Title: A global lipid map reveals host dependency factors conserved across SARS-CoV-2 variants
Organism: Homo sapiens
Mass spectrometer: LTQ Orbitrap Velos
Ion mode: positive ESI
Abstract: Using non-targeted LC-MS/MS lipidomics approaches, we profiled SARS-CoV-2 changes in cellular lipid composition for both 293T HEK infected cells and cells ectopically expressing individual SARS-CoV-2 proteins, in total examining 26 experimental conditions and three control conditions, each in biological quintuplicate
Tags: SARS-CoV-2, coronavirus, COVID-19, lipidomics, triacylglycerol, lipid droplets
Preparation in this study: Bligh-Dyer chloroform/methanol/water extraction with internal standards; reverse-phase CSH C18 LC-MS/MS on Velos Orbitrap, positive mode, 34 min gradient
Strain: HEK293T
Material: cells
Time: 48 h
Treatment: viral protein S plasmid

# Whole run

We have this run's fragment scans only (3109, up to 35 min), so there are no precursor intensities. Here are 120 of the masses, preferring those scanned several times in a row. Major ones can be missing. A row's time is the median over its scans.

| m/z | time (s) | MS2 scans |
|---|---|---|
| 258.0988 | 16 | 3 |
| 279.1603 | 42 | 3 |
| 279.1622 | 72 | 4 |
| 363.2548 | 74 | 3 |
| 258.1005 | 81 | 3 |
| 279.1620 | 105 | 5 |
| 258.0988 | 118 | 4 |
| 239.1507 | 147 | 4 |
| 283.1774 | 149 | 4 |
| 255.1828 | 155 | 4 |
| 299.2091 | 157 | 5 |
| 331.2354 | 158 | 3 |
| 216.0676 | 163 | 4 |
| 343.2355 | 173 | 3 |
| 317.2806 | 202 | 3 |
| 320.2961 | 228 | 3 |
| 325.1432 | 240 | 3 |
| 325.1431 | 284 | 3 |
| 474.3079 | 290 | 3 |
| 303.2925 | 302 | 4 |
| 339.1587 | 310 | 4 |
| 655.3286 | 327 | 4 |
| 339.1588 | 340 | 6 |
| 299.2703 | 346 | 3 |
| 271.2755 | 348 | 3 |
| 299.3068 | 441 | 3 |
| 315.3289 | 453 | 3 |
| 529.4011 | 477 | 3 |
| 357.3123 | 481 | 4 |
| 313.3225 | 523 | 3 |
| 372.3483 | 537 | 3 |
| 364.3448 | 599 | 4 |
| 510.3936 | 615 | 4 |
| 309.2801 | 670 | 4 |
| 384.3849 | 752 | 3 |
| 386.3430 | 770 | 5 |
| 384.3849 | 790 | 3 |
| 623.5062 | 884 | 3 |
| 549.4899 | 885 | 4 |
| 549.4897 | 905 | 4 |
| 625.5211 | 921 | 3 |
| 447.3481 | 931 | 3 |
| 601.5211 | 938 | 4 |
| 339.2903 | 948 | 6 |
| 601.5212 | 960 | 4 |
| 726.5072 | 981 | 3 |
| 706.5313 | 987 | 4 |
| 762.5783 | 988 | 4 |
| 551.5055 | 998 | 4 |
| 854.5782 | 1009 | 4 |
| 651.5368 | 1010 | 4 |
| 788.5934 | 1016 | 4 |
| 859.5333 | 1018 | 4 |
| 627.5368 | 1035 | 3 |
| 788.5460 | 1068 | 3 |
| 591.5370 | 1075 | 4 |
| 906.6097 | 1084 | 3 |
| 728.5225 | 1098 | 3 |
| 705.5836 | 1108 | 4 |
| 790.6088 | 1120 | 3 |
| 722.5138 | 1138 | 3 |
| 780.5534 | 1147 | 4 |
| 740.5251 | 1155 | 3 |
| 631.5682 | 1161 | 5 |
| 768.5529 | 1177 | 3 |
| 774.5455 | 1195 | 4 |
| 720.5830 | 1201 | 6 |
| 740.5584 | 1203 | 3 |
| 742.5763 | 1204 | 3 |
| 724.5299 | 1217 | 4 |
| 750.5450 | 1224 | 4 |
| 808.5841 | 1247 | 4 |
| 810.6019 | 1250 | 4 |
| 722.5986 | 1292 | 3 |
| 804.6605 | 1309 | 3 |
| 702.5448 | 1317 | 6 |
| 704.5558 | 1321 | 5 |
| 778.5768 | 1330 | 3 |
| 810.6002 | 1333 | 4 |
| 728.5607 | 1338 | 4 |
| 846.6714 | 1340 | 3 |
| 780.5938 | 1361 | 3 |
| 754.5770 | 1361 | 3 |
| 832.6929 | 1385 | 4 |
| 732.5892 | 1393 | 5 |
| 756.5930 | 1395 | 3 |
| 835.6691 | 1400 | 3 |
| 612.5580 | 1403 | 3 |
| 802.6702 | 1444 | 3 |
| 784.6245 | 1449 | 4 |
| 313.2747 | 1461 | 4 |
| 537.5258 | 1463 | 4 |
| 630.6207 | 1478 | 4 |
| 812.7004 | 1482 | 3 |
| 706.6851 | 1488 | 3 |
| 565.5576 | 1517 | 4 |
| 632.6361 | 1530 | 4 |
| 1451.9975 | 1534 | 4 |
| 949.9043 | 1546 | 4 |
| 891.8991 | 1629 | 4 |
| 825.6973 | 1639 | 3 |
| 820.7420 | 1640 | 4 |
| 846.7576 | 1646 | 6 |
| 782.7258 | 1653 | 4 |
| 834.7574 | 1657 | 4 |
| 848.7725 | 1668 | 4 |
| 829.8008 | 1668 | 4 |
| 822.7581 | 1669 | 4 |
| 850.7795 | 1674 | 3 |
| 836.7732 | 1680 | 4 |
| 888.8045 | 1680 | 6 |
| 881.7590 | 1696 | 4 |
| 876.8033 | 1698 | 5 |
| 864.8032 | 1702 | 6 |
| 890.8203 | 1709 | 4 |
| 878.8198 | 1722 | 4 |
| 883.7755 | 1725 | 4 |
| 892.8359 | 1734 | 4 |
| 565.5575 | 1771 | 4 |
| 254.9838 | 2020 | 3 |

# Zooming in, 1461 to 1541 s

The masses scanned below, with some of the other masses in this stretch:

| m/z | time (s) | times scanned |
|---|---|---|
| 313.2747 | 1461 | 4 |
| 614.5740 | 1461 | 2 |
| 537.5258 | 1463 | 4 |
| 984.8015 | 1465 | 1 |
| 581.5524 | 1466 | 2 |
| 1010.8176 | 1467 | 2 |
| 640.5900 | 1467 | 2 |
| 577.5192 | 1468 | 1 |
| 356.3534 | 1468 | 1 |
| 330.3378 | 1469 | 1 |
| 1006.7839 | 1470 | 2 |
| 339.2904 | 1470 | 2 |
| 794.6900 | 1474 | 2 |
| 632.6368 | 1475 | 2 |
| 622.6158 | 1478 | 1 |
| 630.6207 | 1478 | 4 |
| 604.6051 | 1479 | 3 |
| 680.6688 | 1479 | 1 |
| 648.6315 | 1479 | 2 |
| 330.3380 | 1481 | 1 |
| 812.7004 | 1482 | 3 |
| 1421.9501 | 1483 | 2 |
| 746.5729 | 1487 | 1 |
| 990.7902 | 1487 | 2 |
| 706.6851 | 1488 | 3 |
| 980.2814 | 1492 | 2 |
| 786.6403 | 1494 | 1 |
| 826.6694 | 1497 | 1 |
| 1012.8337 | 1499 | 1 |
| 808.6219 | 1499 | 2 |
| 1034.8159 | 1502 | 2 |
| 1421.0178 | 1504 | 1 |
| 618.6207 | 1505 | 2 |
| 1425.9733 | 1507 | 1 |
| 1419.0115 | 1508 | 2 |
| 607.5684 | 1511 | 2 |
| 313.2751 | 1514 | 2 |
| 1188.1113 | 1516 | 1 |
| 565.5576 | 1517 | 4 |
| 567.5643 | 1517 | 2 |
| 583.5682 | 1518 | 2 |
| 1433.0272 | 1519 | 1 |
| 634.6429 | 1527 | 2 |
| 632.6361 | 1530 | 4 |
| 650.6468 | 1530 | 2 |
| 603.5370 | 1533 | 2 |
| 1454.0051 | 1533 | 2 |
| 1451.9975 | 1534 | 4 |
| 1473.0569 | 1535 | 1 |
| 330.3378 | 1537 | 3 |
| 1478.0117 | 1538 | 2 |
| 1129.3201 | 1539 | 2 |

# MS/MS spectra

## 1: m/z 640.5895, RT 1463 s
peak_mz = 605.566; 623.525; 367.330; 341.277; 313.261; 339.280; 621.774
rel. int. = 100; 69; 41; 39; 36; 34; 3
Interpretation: Ion formula probably C39H78NO5+. Some main peaks are unassigned, so the spectrum may be mixed.

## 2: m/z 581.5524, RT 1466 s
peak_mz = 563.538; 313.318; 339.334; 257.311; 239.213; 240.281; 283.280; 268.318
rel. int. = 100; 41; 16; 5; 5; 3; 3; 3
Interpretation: Ion formula probably C37H73O4+.

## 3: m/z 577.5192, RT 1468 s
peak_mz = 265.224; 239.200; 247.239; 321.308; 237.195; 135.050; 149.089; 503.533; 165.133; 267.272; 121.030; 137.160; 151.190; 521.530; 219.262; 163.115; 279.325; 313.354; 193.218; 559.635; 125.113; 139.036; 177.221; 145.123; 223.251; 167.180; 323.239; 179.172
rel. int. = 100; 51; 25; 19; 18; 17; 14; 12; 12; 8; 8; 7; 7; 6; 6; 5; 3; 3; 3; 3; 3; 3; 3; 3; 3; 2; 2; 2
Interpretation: Ion formula probably C37H69O4+. This scan alone may not settle the call.

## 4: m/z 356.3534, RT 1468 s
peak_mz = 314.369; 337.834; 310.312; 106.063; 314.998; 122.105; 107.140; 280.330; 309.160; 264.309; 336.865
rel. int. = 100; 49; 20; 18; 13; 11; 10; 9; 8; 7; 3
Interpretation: Likely formula C22H45NO2 ([M+H]+, ion C22H46NO2+). Some main peaks are unassigned, so the spectrum may be mixed.

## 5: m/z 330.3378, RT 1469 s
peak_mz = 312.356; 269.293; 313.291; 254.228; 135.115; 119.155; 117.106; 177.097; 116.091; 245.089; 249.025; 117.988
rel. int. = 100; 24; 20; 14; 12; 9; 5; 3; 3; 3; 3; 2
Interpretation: Ion formula probably C20H44NO2+. Some main peaks are unassigned, so the spectrum may be mixed.

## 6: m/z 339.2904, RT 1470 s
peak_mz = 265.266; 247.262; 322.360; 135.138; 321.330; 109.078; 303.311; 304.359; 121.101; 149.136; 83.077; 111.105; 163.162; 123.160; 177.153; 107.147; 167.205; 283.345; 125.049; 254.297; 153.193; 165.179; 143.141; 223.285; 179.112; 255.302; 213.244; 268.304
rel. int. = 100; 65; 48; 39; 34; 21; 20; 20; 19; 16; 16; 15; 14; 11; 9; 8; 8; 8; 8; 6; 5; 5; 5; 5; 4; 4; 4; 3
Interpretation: Ion formula probably C21H39O3+. Some main peaks are unassigned, so the spectrum may be mixed.

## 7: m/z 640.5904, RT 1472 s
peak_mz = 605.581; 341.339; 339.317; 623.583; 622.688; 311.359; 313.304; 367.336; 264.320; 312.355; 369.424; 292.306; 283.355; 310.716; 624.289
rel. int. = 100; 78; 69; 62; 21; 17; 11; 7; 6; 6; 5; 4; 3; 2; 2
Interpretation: Ion formula probably C39H78NO5+. This scan alone may not settle the call. Some main peaks are unassigned, so the spectrum may be mixed.

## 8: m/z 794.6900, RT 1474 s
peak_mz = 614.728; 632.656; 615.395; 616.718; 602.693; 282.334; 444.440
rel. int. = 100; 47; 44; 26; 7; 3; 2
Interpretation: Composition C48H92NO7+; not identified further. This scan alone may not settle the call. Some main peaks are unassigned, so the spectrum may be mixed.

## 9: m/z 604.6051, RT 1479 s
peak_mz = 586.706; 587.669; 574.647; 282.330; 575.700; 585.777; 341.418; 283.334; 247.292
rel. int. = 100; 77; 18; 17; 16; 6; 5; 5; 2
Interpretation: Composition C40H78NO2+; not identified further. This scan alone may not settle the call. Some main peaks are unassigned, so the spectrum may be mixed.

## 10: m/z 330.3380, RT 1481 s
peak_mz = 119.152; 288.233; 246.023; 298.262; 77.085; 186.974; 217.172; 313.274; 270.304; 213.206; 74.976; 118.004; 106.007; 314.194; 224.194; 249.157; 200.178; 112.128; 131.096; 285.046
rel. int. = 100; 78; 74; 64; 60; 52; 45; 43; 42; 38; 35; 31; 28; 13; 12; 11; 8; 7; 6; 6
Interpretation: Ion formula probably C20H44NO2+. Some main peaks are unassigned, so the spectrum may be mixed.

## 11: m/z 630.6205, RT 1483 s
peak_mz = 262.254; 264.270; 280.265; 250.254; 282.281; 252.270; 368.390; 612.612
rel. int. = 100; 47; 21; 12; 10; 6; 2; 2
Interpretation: ceramide; Cer 42:2;O2; C42H81NO3; [M+H-H2O]+.
Assigned peaks: 250.254 C17H32N+; 252.270 C17H34N+; 262.254 C18H32N+; 264.270 C18H34N+; 280.265 C18H34NO+; 282.281 C18H36NO+

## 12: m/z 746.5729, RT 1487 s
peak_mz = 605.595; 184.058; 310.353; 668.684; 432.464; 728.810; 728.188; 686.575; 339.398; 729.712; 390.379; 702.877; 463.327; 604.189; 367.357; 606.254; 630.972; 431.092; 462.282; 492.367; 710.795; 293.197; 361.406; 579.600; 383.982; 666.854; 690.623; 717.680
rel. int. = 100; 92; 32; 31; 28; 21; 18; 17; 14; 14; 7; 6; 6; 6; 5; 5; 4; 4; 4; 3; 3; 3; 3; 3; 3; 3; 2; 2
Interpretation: Ion formula probably C41H81NO8P+. This scan alone may not settle the call.

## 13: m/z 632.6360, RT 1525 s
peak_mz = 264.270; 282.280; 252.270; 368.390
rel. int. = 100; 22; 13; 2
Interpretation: Level 3: Cer 18:1;O2/24:0 | C42H83NO3 | [M+H-H2O]+.
Assigned peaks: 252.270 C17H34N+; 264.270 C18H34N+; 282.280 C18H36NO+

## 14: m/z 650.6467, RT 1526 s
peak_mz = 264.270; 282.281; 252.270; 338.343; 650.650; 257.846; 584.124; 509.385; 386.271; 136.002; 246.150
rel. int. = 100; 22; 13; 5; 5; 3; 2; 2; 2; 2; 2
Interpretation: Fragments are those of a ceramide. Mass fits Cer 18:1;O2/24:0, C42H83NO3, as [M+H]+. Double-bond positions are not determined.
Assigned peaks: 252.270 C17H34N+; 264.270 C18H34N+; 282.281 C18H36NO+; 338.343 C22H44NO+; 650.650 precursor

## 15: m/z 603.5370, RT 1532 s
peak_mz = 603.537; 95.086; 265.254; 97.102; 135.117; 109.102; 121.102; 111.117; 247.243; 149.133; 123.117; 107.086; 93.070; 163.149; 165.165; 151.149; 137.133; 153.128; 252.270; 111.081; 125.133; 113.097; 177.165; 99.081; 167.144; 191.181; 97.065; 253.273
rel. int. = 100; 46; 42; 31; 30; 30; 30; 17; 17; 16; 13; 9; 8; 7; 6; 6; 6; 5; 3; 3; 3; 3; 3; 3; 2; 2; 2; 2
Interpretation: Composition C39H71O4+; not identified further. Confidence 1.00. Class: Glycerolipids.
Assigned peaks: 93.070 C7H9+; 95.086 C7H11+; 97.065 C6H9O+; 97.102 C7H13+; 99.081 C6H11O+; 107.086 C8H11+; 109.102 C8H13+; 111.081 C7H11O+; 111.117 C8H15+; 113.097 C7H13O+; 121.102 C9H13+; 123.117 C9H15+; 125.133 C9H17+; 135.117 C10H15+; 137.133 C10H17+; 149.133 C11H17+; 151.149 C11H19+; 153.128 C10H17O+; 163.149 C12H19+; 165.165 C12H21+; 167.144 C11H19O+; 177.165 C13H21+; 191.181 C14H23+; 247.243 C18H31+; 265.254 C18H33O+; 603.537 precursor

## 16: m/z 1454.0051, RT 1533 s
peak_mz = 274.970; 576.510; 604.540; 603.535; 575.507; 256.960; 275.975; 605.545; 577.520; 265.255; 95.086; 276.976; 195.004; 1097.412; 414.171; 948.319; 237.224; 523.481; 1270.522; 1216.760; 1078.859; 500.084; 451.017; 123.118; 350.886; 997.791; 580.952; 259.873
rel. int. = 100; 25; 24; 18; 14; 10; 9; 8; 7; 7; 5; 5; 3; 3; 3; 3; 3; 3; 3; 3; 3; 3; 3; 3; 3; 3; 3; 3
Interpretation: A weak lead: CL 70:4, C79H146O17P2, [M+Na]+. What was isolated is the M+2 isotope of that ion. Confidence 0.52.

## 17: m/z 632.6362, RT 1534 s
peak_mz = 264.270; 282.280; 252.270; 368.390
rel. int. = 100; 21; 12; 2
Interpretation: Composition C42H82NO2+; not identified further. Confidence 1.00. Class: Sphingolipids.
Assigned peaks: 252.270 C17H34N+; 264.270 C18H34N+; 282.280 C18H36NO+

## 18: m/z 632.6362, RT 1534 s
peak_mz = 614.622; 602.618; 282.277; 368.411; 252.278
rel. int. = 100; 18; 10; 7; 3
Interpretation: Composition C42H82NO2+; not identified further. This scan alone may not settle the call.

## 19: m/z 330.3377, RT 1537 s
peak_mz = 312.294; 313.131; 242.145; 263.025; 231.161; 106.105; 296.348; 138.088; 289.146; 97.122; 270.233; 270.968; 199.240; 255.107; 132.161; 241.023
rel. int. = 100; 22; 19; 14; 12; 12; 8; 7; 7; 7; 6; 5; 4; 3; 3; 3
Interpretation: Ion formula probably C20H44NO2+. Some main peaks are unassigned, so the spectrum may be mixed.

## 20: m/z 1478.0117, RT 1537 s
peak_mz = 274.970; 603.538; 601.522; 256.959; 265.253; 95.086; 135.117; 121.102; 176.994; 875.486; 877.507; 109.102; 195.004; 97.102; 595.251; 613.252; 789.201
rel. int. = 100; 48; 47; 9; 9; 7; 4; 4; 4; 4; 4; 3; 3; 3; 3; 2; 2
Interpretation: A weak lead: CL 72:5, C81H148O17P2, [M+Na]+. Confidence 0.58.
Assigned peaks: 95.086 C7H11+; 121.102 C9H13+; 135.117 C10H15+; 256.959 C3H8NaO8P2+; 265.253 C18H33O+; 274.970 C3H10NaO9P2+

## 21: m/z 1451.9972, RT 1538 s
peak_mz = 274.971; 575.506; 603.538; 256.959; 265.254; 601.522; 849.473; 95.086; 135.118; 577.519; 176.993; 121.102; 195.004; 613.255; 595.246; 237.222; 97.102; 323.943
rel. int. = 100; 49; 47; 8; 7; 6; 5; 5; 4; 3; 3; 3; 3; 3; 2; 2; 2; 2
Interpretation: Likely formula C79H146O17P2 ([M+Na]+, ion C79H146NaO17P2+). Confidence 0.78. Class: Glycerophospholipids.
Assigned peaks: 95.086 C7H11+; 256.959 C3H8NaO8P2+; 265.254 C18H33O+; 274.971 C3H10NaO9P2+

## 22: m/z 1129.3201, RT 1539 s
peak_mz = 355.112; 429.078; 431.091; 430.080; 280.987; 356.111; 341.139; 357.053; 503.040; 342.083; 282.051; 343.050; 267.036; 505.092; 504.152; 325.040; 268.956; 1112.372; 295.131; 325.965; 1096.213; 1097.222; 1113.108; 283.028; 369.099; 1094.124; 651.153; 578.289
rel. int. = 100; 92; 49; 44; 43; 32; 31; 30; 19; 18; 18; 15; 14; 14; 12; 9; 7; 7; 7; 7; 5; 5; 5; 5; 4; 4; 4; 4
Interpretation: Likely siloxane background ion. This scan alone may not settle the call. Confidence 0.93.

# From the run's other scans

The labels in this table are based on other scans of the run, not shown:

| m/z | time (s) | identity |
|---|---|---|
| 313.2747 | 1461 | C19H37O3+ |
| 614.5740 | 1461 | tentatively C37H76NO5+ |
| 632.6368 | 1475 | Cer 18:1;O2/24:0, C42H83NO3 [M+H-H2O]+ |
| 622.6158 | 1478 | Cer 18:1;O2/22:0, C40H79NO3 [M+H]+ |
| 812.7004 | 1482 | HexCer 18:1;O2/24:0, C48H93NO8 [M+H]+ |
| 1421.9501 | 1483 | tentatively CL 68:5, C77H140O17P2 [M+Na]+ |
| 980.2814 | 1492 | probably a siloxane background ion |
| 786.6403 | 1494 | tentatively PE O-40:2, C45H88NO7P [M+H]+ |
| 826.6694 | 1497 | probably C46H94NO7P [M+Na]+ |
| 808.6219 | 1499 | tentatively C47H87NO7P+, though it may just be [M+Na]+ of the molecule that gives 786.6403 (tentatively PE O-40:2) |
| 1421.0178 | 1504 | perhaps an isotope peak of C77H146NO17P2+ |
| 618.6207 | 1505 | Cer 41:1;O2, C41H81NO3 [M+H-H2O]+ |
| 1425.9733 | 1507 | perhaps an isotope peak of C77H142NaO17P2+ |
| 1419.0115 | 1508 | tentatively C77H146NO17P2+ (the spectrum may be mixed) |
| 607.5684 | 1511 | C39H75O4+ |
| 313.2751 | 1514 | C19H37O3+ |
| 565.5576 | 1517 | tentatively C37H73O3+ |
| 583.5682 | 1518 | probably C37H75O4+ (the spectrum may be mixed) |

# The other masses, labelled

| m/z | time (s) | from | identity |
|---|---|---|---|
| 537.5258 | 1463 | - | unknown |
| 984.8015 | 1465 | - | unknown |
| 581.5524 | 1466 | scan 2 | tentatively C37H73O4+ |
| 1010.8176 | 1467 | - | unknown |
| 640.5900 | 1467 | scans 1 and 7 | tentatively C39H78NO5+ (the spectrum may be mixed) |
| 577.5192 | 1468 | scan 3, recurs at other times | tentatively C37H69O4+ (perhaps background, or a peak's tail) |
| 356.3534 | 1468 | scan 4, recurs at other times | probably C22H45NO2 [M+H]+ (the spectrum may be mixed) (perhaps background, or a peak's tail) |
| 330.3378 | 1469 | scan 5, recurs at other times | tentatively C20H44NO2+ (the spectrum may be mixed) (perhaps background, or a peak's tail) |
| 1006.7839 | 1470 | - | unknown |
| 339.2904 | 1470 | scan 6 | tentatively C21H39O3+ (the spectrum may be mixed) |
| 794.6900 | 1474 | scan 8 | probably C48H92NO7+ (the spectrum may be mixed) |
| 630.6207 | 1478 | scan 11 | Cer 42:2;O2, C42H81NO3 [M+H-H2O]+ |
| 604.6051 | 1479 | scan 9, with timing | probably [M+H-H2O]+ of the molecule that gives 622.6158 (Cer 18:1;O2/22:0) |
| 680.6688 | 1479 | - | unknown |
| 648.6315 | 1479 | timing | probably [M+H]+ of the molecule that gives 630.6207 (Cer 42:2;O2) |
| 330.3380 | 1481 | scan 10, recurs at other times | tentatively C20H44NO2+ (the spectrum may be mixed) (perhaps background, or a peak's tail) |
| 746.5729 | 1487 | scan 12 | tentatively C41H81NO8P+ |
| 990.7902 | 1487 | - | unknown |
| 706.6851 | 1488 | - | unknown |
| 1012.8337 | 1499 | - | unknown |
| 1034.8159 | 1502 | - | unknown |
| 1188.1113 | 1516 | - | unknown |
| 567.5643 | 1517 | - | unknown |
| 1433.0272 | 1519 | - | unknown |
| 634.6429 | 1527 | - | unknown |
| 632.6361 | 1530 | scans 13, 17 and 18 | Cer 18:1;O2/24:0, C42H83NO3 [M+H-H2O]+ |
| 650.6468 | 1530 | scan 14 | Cer 18:1;O2/24:0, C42H83NO3 [M+H]+ |
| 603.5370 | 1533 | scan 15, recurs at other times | C39H71O4+ (perhaps background, or a peak's tail) |
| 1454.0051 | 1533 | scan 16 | perhaps an isotope peak of C79H146NaO17P2+ |
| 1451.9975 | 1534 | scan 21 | probably C79H146O17P2 [M+Na]+ |
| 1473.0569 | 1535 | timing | probably [M+NH4]+ of the molecule that gives 1478.0117 (tentatively CL 72:5) |
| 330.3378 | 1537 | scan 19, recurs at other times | tentatively C20H44NO2+ (the spectrum may be mixed) (perhaps background, or a peak's tail) |
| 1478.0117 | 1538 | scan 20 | tentatively CL 72:5, C81H148O17P2 [M+Na]+ |
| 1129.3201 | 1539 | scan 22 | probably a siloxane background ion |

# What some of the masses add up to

- At 1478 s, 2 masses probably come from one molecule, Cer 18:1;O2/22:0 (C40H79NO3): 622.6158 [M+H]+ and 604.6051 [M+H-H2O]+.
- At 1478 s, 2 masses probably come from one molecule, Cer 42:2;O2 (C42H81NO3): 630.6207 [M+H-H2O]+ and 648.6315 [M+H]+.
- At 1538 s, 2 masses probably come from one molecule, tentatively CL 72:5 (C81H148O17P2): 1478.0117 [M+Na]+ and 1473.0569 [M+NH4]+.